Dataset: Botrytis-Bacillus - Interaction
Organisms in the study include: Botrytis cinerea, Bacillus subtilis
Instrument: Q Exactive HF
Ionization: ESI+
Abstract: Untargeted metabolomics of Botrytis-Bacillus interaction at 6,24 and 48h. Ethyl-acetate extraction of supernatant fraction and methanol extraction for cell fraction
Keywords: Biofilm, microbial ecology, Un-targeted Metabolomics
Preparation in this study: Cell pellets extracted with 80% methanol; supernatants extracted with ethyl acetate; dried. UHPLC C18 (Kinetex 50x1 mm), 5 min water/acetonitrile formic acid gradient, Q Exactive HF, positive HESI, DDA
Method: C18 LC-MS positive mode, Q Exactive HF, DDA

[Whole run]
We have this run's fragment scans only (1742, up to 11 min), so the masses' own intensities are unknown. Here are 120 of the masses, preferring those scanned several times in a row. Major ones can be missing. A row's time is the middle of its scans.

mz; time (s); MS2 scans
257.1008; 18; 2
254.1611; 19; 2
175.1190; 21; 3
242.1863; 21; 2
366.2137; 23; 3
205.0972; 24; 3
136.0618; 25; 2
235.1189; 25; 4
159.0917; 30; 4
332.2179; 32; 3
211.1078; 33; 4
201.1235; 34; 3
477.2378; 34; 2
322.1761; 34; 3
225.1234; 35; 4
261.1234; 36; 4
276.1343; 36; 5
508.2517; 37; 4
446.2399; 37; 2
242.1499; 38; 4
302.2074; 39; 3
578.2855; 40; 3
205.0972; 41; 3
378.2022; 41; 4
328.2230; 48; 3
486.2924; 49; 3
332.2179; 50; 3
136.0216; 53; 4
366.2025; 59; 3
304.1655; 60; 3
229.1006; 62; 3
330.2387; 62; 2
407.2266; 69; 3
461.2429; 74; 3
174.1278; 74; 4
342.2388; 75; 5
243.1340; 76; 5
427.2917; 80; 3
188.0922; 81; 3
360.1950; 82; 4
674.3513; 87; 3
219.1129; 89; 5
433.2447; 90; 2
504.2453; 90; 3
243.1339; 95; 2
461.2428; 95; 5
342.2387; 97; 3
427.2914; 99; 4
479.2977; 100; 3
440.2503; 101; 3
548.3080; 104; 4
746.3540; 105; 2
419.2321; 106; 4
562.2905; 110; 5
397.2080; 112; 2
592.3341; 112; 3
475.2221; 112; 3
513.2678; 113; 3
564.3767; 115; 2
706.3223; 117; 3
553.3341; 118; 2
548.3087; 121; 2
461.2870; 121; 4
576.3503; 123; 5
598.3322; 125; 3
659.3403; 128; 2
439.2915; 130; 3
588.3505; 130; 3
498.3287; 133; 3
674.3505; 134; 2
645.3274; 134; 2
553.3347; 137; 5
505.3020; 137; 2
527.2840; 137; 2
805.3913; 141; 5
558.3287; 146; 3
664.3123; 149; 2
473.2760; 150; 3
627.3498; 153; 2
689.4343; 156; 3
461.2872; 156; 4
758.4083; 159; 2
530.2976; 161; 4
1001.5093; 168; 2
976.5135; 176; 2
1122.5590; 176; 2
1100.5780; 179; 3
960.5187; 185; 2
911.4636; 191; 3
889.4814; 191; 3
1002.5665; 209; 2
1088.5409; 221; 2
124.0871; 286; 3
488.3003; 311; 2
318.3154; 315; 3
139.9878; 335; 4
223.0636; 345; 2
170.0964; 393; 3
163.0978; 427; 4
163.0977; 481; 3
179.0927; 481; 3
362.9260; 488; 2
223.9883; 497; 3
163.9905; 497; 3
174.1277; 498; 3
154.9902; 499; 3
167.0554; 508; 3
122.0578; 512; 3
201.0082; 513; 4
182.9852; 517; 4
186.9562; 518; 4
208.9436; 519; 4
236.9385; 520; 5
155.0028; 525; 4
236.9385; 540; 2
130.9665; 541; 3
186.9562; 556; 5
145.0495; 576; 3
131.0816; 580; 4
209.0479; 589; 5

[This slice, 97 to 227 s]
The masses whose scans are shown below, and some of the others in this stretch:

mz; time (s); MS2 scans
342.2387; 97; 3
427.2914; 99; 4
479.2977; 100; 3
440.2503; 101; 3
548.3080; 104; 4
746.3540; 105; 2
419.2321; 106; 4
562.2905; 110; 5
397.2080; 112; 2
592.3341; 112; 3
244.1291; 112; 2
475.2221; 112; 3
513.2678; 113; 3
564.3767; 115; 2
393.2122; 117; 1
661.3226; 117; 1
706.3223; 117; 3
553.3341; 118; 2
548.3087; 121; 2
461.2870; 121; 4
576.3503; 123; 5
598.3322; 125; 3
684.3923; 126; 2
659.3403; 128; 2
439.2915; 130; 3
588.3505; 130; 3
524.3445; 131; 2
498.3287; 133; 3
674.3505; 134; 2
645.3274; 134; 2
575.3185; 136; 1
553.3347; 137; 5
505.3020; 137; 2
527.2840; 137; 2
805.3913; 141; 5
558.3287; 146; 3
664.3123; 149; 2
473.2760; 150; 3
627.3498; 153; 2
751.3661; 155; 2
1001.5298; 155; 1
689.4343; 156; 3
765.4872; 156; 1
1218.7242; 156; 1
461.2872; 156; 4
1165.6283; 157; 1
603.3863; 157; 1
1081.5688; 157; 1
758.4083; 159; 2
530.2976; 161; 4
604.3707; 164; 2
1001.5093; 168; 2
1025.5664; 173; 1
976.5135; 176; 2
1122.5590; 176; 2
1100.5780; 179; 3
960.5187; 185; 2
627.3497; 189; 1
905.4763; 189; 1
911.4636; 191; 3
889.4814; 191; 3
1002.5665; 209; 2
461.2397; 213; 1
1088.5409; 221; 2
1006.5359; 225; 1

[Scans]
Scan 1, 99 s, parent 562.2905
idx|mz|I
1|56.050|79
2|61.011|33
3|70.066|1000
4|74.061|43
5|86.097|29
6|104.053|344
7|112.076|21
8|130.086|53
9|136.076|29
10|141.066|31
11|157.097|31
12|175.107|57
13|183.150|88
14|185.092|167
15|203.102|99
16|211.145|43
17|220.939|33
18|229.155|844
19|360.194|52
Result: Ion C24H44N5O8S+, likely [M+H]+ of C24H43N5O8S; structure open.
Ranked candidates for C24H43N5O8S [M+H]+:
- CSCCC(NC(=O)C(NC(=O)C(N)C(C)O)C(C)O)C(=O)N1CCCC1C(=O)NC(CC(C)C)C(=O)O (in silico) (7%)
- CCC(C)C(NC(=O)C1CCCN1C(=O)C(CCSC)NC(=O)C(NC(=O)C(N)C(C)O)C(C)O)C(=O)O (in silico) (5%)
- none of these (88%)
Peaks:
- 56.050 C3H6N+
- 70.066 C4H8N+
- 74.061 C3H8NO+
- 104.053 C4H10NS+
- 130.086 C6H12NO2+
- 175.107 C7H15N2O3+
- 183.150 C10H19N2O+
- 185.092 C8H13N2O3+
- 203.102 C8H15N2O4+
- 211.145 C11H19N2O2+
- 229.155 C11H21N2O3+

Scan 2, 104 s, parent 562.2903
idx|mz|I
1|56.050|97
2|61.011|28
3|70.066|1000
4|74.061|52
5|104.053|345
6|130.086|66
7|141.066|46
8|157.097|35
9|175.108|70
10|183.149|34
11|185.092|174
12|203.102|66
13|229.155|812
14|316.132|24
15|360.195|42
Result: Ion C24H44N5O8S+, likely [M+H]+ of C24H43N5O8S; structure open.
Ranked candidates for C24H43N5O8S [M+H]+:
- CSCCC(NC(=O)C(NC(=O)C(N)C(C)O)C(C)O)C(=O)N1CCCC1C(=O)NC(CC(C)C)C(=O)O (in silico) (7%)
- CCC(C)C(NC(=O)C1CCCN1C(=O)C(CCSC)NC(=O)C(NC(=O)C(N)C(C)O)C(C)O)C(=O)O (in silico) (5%)
- none of these (88%)
Peaks:
- 56.050 C3H6N+
- 70.066 C4H8N+
- 74.061 C3H8NO+
- 104.053 C4H10NS+
- 130.086 C6H12NO2+
- 141.066 C6H9N2O2+
- 175.108 C7H15N2O3+
- 185.092 C8H13N2O3+
- 203.102 C8H15N2O4+
- 229.155 C11H21N2O3+
- 360.195 C16H30N3O4S+

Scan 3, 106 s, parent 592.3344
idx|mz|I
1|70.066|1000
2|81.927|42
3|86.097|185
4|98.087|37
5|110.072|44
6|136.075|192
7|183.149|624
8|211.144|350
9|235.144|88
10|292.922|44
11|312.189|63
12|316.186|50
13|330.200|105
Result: Ion C29H46N5O8+, likely [M+H]+ of C29H45N5O8; structure open.
Ranked candidates for C29H45N5O8 [M+H]+:
- Gluten exorphin C, CCC(C)C(NC(=O)C1CCCN1C(=O)C(N)Cc1ccc(O)cc1)C(=O)NC(CO)C(=O)NC(CC(C)C)C(=O)O (14%)
- CCC(C)C(NC(=O)C1CCCN1C(=O)C(NC(=O)C(N)Cc1ccc(O)cc1)C(C)C)C(=O)NC(C(=O)O)C(C)O (in silico) (3%)
- none of these (83%)
Peaks:
- 70.066 C4H8N+
- 86.097 C5H12N+
- 110.072 C5H8N3+
- 136.075 C8H10NO+
- 183.149 C10H19N2O+
- 211.144 C11H19N2O2+
- 235.144 C13H19N2O2+
- 312.189 C10H26N5O6+
- 316.186 C14H26N3O5+

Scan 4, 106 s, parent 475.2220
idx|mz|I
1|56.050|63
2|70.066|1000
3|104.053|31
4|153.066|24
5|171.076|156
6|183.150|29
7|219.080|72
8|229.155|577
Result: The ion is C20H35N4O7S+.
Peaks:
- 56.050 C3H6N+
- 70.066 C4H8N+
- 171.076 C7H11N2O3+
- 219.080 C8H15N2O3S+
- 229.155 C11H21N2O3+

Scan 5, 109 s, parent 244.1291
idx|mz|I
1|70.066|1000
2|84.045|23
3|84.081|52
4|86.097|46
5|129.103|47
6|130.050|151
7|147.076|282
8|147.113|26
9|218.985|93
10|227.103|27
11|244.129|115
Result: The ion is C10H18N3O4+. Class: Carboxylic acids and derivatives.
Peaks:
- 70.066 C4H8N+
- 84.081 C5H10N+
- 86.097 C5H12N+
- 129.103 C6H13N2O+
- 130.050 C5H8NO3+
- 147.076 C5H11N2O3+
- 244.129 C10H18N3O4+ precursor

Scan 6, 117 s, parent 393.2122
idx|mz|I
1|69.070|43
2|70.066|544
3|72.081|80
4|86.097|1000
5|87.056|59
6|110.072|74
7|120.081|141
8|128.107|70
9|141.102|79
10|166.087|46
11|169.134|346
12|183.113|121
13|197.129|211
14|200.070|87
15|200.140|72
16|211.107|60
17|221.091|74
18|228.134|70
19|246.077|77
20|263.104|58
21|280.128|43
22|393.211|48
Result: Low-mass fragments fit 169.134 C9H17N2O+, 128.107 C7H14NO+, 120.081 C8H10N+, 110.072 C5H8N3+, 87.056 C3H7N2O+, 86.097 C5H12N+, 72.081 C4H10N+, 70.066 C4H8N+. No confident formula. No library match.

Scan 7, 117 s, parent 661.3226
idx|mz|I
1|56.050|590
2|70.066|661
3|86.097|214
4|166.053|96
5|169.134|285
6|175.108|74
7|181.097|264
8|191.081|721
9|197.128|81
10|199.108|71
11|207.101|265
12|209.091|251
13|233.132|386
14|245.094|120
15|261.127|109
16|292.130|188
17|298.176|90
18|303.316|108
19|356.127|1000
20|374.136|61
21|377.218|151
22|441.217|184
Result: Low-mass fragments fit 169.134 C9H17N2O+, 86.097 C5H12N+, 70.066 C4H8N+. No confident formula. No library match.

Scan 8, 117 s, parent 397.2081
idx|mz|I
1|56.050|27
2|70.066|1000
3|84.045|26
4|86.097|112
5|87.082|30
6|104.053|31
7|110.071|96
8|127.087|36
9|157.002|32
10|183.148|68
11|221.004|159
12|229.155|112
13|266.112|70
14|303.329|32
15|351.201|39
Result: Ion C18H29N4O6+, likely [M+H]+ of C18H28N4O6; structure open. Class: Polypeptides.
Ranked candidates for C18H28N4O6 [M+H]+:
- CCC(C)C(NC(=O)C1CCCN1C(=O)CNC(=O)C1CCC(=O)N1)C(=O)O (in silico) (11%)
- CC(C)CC(NC(=O)C1CCCN1C(=O)CNC(=O)C1CCC(=O)N1)C(=O)O (in silico) (3%)
- none of these (86%)
Peaks:
- 70.066 C4H8N+
- 86.097 C5H12N+
- 110.071 C5H8N3+
- 229.155 C11H21N2O3+

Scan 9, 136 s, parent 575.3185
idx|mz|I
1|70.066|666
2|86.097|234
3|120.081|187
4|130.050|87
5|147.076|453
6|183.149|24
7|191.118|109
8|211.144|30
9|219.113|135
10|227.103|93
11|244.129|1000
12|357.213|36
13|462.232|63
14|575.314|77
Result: Ion C26H44N6NaO7+, likely [M+Na]+ of C26H44N6O7; structure open. This ion alone may not settle the call.
Peaks:
- 70.066 C4H8N+
- 86.097 C5H12N+
- 120.081 C8H10N+
- 130.050 C5H8NO3+
- 147.076 C5H11N2O3+
- 191.118 C11H15N2O+
- 219.113 C12H15N2O2+
- 244.129 C10H18N3O4+
- 462.232 C20H33N5NaO6+
- 575.314 C26H44N6NaO7+ precursor

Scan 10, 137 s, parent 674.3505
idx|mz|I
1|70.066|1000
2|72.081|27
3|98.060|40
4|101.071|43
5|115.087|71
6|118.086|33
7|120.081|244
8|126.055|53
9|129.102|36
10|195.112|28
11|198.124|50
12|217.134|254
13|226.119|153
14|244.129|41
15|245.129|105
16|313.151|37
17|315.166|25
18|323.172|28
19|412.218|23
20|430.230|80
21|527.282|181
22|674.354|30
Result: [M+H]+ of C32H47N7O9; a weak lead is CC(C)C(NC(=O)C(CO)NC(=O)C(CCC(N)=O)NC(=O)C1CCCN1C(=O)C1CCCN1C(=O)C(N)Cc1ccccc1)C(=O)O or something close to it. Class: Polypeptides.
Peaks:
- 70.066 C4H8N+
- 101.071 C4H9N2O+
- 115.087 C5H11N2O+
- 120.081 C8H10N+
- 126.055 C6H8NO2+
- 198.124 C9H16N3O2+
- 217.134 C13H17N2O+
- 226.119 C10H16N3O3+
- 244.129 C10H18N3O4+
- 245.129 C14H17N2O2+
- 430.230 C18H32N5O7+
- 527.282 C23H39N6O8+
- 674.354 C32H48N7O9+ precursor

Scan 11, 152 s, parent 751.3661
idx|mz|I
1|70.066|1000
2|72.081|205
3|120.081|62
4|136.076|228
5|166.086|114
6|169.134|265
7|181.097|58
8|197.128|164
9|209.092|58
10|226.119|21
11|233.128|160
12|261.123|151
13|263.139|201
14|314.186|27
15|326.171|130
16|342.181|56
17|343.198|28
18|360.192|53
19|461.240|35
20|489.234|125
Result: [M+H]+ of C38H50N6O10; a weak lead is CC(C)C(NC(=O)C1CCCN1C(=O)C(N)Cc1ccc(O)cc1)C(=O)NC(CCC(=O)O)C(=O)N1CCCC1C(=O)NC(Cc1ccccc1)C(=O)O or something close to it.
Peaks:
- 70.066 C4H8N+
- 72.081 C4H10N+
- 120.081 C8H10N+
- 136.076 C8H10NO+
- 166.086 C9H12NO2+
- 169.134 C9H17N2O+
- 181.097 C9H13N2O2+
- 197.128 C10H17N2O2+
- 209.092 C10H13N2O3+
- 233.128 C13H17N2O2+
- 261.123 C14H17N2O3+
- 263.139 C14H19N2O3+
- 326.171 C15H24N3O5+
- 342.181 C19H24N3O3+
- 360.192 C19H26N3O4+
- 489.234 C24H33N4O7+

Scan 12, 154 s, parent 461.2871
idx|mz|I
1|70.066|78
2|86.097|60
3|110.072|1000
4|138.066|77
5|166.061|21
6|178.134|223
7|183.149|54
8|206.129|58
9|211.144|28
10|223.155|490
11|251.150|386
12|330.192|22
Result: Low-mass fragments fit 138.066 C6H8N3O+, 110.072 C5H8N3+, 86.097 C5H12N+, 70.066 C4H8N+. Formula candidates: C23H37N6O4+ 0.21. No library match.

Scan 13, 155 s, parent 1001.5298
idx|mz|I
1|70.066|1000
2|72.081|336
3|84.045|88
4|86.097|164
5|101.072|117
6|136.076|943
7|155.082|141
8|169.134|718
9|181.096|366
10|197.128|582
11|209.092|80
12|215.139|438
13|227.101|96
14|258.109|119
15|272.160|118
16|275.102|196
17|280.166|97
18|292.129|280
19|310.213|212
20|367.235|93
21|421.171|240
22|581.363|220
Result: Likely CC(C)CC(NC(=O)C(NC(=O)C1CCCN1C(=O)C(CCC(=O)O)NC(=O)C(CCC(N)=O)NC(=O)C(N)Cc1ccc(O)cc1)C(C)C)C(=O)NCC(=O)N1CCCC1C(=O)NC(C(=O)O)C(C)C or a close isomer (C47H72N10O14, [M+H]+).
Peaks:
- 70.066 C4H8N+
- 72.081 C4H10N+
- 84.045 C4H6NO+
- 86.097 C5H12N+
- 101.072 C4H9N2O+
- 136.076 C8H10NO+
- 155.082 C7H11N2O2+
- 169.134 C9H17N2O+
- 181.096 C7H11N5O+•
- 197.128 C10H17N2O2+
- 209.092 C10H13N2O3+
- 215.139 C10H19N2O3+
- 258.109 C10H16N3O5+
- 272.160 C10H20N6O3+•
- 275.102 C12H13N5O3+•
- 280.166 C14H22N3O3+
- 292.129 C14H18N3O4+
- 310.213 C16H28N3O3+

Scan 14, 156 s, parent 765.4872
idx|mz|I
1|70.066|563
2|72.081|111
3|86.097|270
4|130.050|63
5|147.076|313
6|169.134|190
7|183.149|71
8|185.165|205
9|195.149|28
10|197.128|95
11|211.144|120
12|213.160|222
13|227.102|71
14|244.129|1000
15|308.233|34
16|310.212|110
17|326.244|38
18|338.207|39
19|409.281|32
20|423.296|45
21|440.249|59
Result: Ion C37H65N8O9+, likely [M+H]+ of C37H64N8O9; structure open.
Peaks:
- 70.066 C4H8N+
- 72.081 C4H10N+
- 86.097 C5H12N+
- 130.050 C5H8NO3+
- 147.076 C5H11N2O3+
- 169.134 C9H17N2O+
- 183.149 C10H19N2O+
- 185.165 C10H21N2O+
- 197.128 C10H17N2O2+
- 211.144 C11H19N2O2+
- 213.160 C11H21N2O2+
- 227.102 C10H15N2O4+
- 244.129 C10H18N3O4+
- 310.212 C16H28N3O3+

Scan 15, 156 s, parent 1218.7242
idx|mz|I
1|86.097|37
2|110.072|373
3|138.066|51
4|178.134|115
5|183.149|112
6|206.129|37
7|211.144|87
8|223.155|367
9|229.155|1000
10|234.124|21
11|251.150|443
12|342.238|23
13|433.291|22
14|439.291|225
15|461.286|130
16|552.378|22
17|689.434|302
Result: Low-mass fragments fit 138.066 C6H8N3O+, 110.072 C5H8N3+. No confident formula. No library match.

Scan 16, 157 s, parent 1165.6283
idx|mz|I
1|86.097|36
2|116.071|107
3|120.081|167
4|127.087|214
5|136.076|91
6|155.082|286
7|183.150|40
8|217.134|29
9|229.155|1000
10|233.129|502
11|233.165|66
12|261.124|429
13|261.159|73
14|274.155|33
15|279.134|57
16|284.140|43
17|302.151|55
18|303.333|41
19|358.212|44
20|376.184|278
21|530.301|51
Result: Low-mass fragments fit 155.082 C7H11N2O2+, 136.076 C8H10NO+, 127.087 C6H11N2O+, 120.081 C8H10N+, 116.071 C5H10NO2+. No confident formula. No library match.

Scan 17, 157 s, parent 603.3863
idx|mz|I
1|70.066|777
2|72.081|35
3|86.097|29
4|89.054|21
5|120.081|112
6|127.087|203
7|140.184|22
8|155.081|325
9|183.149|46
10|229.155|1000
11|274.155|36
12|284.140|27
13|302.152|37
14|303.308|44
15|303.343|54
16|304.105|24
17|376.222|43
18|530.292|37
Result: Low-mass fragments fit 155.081 C7H11N2O2+, 127.087 C6H11N2O+, 120.081 C8H10N+, 70.066 C4H8N+. No confident formula. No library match.

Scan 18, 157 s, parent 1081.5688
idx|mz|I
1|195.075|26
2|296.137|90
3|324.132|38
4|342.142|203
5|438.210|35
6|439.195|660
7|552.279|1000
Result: Best ion formula, uncertain: C54H78N10NaO12+. Much of the strong signal is not assigned to this ion.

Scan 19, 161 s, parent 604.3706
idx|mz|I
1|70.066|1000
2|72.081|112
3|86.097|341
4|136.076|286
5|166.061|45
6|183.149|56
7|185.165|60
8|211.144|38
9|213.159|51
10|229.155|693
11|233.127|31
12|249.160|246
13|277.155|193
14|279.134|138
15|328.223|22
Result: [M+H]+ of C31H49N5O7; a weak lead is CCC(C)C(NC(=O)C(N)Cc1ccc(O)cc1)C(=O)NC(C(=O)N1CCCC1C(=O)NC(CC(C)C)C(=O)O)C(C)C or something close to it.
Ranked candidates for C31H49N5O7 [M+H]+:
- CCC(C)C(NC(=O)C(N)Cc1ccc(O)cc1)C(=O)NC(C(=O)N1CCCC1C(=O)NC(CC(C)C)C(=O)O)C(C)C (10%)
- none of these (90%)
Peaks:
- 70.066 C4H8N+
- 72.081 C4H10N+
- 86.097 C5H12N+
- 136.076 C8H10NO+
- 166.061 C7H8N3O2+
- 183.149 C10H19N2O+
- 185.165 C10H21N2O+
- 213.159 C11H21N2O2+
- 229.155 C11H21N2O3+
- 249.160 C14H21N2O2+
- 277.155 C15H21N2O3+
- 279.134 C14H19N2O4+

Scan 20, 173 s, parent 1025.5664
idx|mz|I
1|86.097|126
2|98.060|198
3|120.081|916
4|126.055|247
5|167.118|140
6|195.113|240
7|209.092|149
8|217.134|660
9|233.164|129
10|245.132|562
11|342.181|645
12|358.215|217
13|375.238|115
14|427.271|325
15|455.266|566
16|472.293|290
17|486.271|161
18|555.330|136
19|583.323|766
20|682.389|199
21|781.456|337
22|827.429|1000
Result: Best ion formula, uncertain: C50H77N10O13+.
Peaks:
- 86.097 C5H12N+
- 98.060 C5H8NO+
- 120.081 C8H10N+
- 126.055 C6H8NO2+
- 167.118 C9H15N2O+
- 195.113 C10H15N2O2+
- 209.092 C10H13N2O3+
- 217.134 C13H17N2O+
- 233.164 C12H19N5+•

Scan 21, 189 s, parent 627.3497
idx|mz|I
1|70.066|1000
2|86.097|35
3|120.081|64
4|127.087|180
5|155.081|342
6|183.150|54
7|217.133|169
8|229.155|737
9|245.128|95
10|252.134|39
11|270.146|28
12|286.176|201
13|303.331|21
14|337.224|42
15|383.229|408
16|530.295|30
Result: [M+H]+ of C32H46N6O7; a weak lead is Isoleucine, L-prolyl-phenylalanyl-prolylglycyl-prolyl-, CCC(C)C(NC(=O)C1CCCN1C(=O)CNC(=O)C1CCCN1C(=O)C(Cc1ccccc1)NC(=O)C1CCCN1)C(=O)O or something close to it.
Ranked candidates for C32H46N6O7 [M+H]+:
- Isoleucine, L-prolyl-phenylalanyl-prolylglycyl-prolyl-, CCC(C)C(NC(=O)C1CCCN1C(=O)CNC(=O)C1CCCN1C(=O)C(Cc1ccccc1)NC(=O)C1CCCN1)C(=O)O (44%)
- none of these (56%)
Peaks:
- 70.066 C4H8N+
- 120.081 C8H10N+
- 127.087 C6H11N2O+
- 155.081 C7H11N2O2+
- 183.150 C10H19N2O+
- 217.133 C13H17N2O+
- 229.155 C11H21N2O3+
- 245.128 C14H17N2O2+
- 337.224 C17H29N4O3+
- 383.229 C18H31N4O5+

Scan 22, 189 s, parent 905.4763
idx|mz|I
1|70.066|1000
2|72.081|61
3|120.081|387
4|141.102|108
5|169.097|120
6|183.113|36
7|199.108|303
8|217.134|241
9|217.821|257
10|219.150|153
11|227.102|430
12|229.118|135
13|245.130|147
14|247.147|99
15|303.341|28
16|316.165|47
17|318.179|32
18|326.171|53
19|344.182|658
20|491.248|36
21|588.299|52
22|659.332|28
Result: Likely CC(NC(=O)C(NC(=O)C(N)Cc1ccccc1)C(C)C)C(=O)N1CCCC1C(=O)NC(Cc1ccccc1)C(=O)N1CCCC1C(=O)NC(CCC(=O)O)C(=O)NC(C(=O)O)C(C)C or a close isomer (C46H64N8O11, [M+H]+).
Peaks:
- 70.066 C4H8N+
- 72.081 C4H10N+
- 120.081 C8H10N+
- 141.102 C7H13N2O+
- 169.097 C8H13N2O2+
- 199.108 C9H15N2O3+
- 217.134 C13H17N2O+
- 219.150 C13H19N2O+
- 227.102 C10H15N2O4+
- 229.118 C10H17N2O4+
- 316.165 C17H22N3O3+
- 344.182 C15H26N3O6+
- 588.299 C24H42N7O10+

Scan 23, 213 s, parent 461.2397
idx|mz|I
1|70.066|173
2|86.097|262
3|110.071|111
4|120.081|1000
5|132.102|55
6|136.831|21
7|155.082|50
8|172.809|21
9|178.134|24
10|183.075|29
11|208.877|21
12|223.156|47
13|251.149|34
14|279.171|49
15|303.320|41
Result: Ion C23H33N4O6+, likely [M+H]+ of C23H32N4O6; structure open.
Ranked candidates for C23H32N4O6 [M+H]+:
- CC(C)CC(NC(=O)C(Cc1ccccc1)NC(=O)C(C)NC(=O)C1CCC(=O)N1)C(=O)O (in silico) (10%)
- CCC(C)C(NC(=O)C(Cc1ccccc1)NC(=O)C(C)NC(=O)C1CCC(=O)N1)C(=O)O (in silico) (5%)
- none of these (85%)
Peaks:
- 70.066 C4H8N+
- 86.097 C5H12N+
- 110.071 C5H8N3+
- 120.081 C8H10N+
- 132.102 C6H14NO2+
- 155.082 C7H11N2O2+
- 223.156 C11H19N4O+
- 279.171 C15H23N2O3+

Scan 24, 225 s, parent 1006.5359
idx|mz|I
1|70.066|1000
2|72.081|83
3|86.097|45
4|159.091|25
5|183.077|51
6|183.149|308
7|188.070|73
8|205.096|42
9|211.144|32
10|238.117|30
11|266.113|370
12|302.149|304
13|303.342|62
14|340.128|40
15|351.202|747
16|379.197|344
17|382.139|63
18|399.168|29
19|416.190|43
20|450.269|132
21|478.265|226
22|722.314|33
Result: Low-mass fragments fit 72.081 C4H10N+, 70.066 C4H8N+. No confident formula. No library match.

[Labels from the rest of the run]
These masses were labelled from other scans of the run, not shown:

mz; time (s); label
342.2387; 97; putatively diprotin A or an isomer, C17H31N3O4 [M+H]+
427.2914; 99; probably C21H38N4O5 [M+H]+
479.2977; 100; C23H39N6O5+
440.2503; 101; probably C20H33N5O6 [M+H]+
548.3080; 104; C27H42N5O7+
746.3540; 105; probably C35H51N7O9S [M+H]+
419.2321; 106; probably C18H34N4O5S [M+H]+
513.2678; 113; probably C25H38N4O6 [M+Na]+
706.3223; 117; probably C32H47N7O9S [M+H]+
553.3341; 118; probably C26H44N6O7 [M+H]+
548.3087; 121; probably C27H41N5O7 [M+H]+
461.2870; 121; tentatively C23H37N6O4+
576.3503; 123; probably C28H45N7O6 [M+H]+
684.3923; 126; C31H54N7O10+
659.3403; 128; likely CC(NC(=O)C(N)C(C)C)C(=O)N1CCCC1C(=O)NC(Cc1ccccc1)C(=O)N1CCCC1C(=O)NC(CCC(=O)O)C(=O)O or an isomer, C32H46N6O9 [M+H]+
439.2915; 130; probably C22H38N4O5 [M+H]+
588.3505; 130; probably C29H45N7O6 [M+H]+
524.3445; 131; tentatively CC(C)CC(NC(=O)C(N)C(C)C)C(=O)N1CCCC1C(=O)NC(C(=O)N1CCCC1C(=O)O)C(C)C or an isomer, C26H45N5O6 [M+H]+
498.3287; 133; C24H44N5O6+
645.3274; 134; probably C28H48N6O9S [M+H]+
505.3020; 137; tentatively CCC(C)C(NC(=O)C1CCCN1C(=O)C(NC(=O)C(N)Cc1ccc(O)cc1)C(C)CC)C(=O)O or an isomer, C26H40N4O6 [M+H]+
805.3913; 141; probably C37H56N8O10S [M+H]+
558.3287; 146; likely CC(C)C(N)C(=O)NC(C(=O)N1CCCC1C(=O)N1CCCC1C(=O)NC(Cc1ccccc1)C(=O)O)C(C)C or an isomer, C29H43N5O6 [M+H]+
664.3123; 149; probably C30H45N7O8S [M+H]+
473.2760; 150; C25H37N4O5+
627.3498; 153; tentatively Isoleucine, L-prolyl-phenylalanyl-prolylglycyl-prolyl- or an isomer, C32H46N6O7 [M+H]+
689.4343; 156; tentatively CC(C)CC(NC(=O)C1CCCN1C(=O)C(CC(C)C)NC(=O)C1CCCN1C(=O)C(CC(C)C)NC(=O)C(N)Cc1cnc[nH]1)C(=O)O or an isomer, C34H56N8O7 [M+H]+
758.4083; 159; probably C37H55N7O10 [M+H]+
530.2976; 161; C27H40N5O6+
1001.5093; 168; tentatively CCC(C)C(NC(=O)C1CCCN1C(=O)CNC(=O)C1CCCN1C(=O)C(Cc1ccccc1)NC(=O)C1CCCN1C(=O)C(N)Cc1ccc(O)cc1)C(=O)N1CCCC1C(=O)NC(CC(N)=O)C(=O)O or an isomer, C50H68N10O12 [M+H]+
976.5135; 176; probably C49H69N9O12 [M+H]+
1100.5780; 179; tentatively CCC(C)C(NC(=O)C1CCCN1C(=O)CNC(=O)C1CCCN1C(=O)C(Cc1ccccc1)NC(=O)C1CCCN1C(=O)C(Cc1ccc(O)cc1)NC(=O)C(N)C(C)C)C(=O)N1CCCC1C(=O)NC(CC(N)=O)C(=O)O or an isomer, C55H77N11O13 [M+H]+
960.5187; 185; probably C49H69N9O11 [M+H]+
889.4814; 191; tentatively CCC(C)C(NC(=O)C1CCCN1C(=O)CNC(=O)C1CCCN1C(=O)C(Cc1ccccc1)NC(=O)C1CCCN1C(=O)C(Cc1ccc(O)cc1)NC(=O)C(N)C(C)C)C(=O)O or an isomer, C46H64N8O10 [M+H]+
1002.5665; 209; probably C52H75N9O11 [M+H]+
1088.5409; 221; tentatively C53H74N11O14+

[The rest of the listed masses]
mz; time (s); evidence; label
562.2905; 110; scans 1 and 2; probably C24H43N5O8S [M+H]+
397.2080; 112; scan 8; probably C18H28N4O6 [M+H]+
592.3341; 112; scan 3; probably C29H45N5O8 [M+H]+
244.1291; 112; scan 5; C10H18N3O4+
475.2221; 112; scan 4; C20H35N4O7S+
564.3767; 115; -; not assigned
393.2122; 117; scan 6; not assigned
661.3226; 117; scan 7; not assigned
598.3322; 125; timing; probably [M+Na]+ of the molecule that gives 576.3503 (C28H45N7O6)
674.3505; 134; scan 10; tentatively CC(C)C(NC(=O)C(CO)NC(=O)C(CCC(N)=O)NC(=O)C1CCCN1C(=O)C1CCCN1C(=O)C(N)Cc1ccccc1)C(=O)O or an isomer, C32H47N7O9 [M+H]+
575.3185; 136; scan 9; probably C26H44N6O7 [M+Na]+
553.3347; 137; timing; probably [M+H]+ of the molecule that gives 575.3185 (C26H44N6O7)
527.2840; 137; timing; probably [M+Na]+ of the molecule that gives 505.3020 (C26H40N4O6)
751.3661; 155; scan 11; tentatively CC(C)C(NC(=O)C1CCCN1C(=O)C(N)Cc1ccc(O)cc1)C(=O)NC(CCC(=O)O)C(=O)N1CCCC1C(=O)NC(Cc1ccccc1)C(=O)O or an isomer, C38H50N6O10 [M+H]+
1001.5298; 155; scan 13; likely CC(C)CC(NC(=O)C(NC(=O)C1CCCN1C(=O)C(CCC(=O)O)NC(=O)C(CCC(N)=O)NC(=O)C(N)Cc1ccc(O)cc1)C(C)C)C(=O)NCC(=O)N1CCCC1C(=O)NC(C(=O)O)C(C)C or an isomer, C47H72N10O14 [M+H]+
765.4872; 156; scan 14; probably C37H64N8O9 [M+H]+
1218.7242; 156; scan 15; not assigned
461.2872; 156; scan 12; not assigned
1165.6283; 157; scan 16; not assigned
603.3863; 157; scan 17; not assigned
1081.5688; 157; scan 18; tentatively C54H78N10NaO12+ (the spectrum may be mixed)
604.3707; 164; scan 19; tentatively CCC(C)C(NC(=O)C(N)Cc1ccc(O)cc1)C(=O)NC(C(=O)N1CCCC1C(=O)NC(CC(C)C)C(=O)O)C(C)C or an isomer, C31H49N5O7 [M+H]+
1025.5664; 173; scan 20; tentatively C50H77N10O13+
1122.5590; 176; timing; probably [M+Na]+ of the molecule that gives 1100.5780 (C55H77N11O13)
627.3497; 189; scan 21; tentatively Isoleucine, L-prolyl-phenylalanyl-prolylglycyl-prolyl- or an isomer, C32H46N6O7 [M+H]+
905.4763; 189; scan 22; likely CC(NC(=O)C(NC(=O)C(N)Cc1ccccc1)C(C)C)C(=O)N1CCCC1C(=O)NC(Cc1ccccc1)C(=O)N1CCCC1C(=O)NC(CCC(=O)O)C(=O)NC(C(=O)O)C(C)C or an isomer, C46H64N8O11 [M+H]+
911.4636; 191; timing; probably [M+Na]+ of the molecule that gives 889.4814 (C46H64N8O10)
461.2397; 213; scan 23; probably C23H32N4O6 [M+H]+
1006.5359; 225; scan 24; not assigned

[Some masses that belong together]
- At 123 s, 2 masses probably come from one molecule, C28H45N7O6: 576.3503 [M+H]+ and 598.3322 [M+Na]+.
- At 136 s, 2 masses probably come from one molecule, C26H44N6O7: 575.3185 [M+Na]+ and 553.3347 [M+H]+.
- At 137 s, 2 masses probably come from one molecule, tentatively CCC(C)C(NC(=O)C1CCCN1C(=O)C(NC(=O)C(N)Cc1ccc(O)cc1)C(C)CC)C(=O)O or an isomer (C26H40N4O6): 505.3020 [M+H]+ and 527.2840 [M+Na]+.
- At 179 s, 2 masses probably come from one molecule, tentatively CCC(C)C(NC(=O)C1CCCN1C(=O)CNC(=O)C1CCCN1C(=O)C(Cc1ccccc1)NC(=O)C1CCCN1C(=O)C(Cc1ccc(O)cc1)NC(=O)C(N)C(C)C)C(=O)N1CCCC1C(=O)NC(CC(N)=O)C(=O)O or an isomer (C55H77N11O13): 1100.5780 [M+H]+ and 1122.5590 [M+Na]+.
- At 191 s, 2 masses probably come from one molecule, tentatively CCC(C)C(NC(=O)C1CCCN1C(=O)CNC(=O)C1CCCN1C(=O)C(Cc1ccccc1)NC(=O)C1CCCN1C(=O)C(Cc1ccc(O)cc1)NC(=O)C(N)C(C)C)C(=O)O or an isomer (C46H64N8O10): 889.4814 [M+H]+ and 911.4636 [M+Na]+.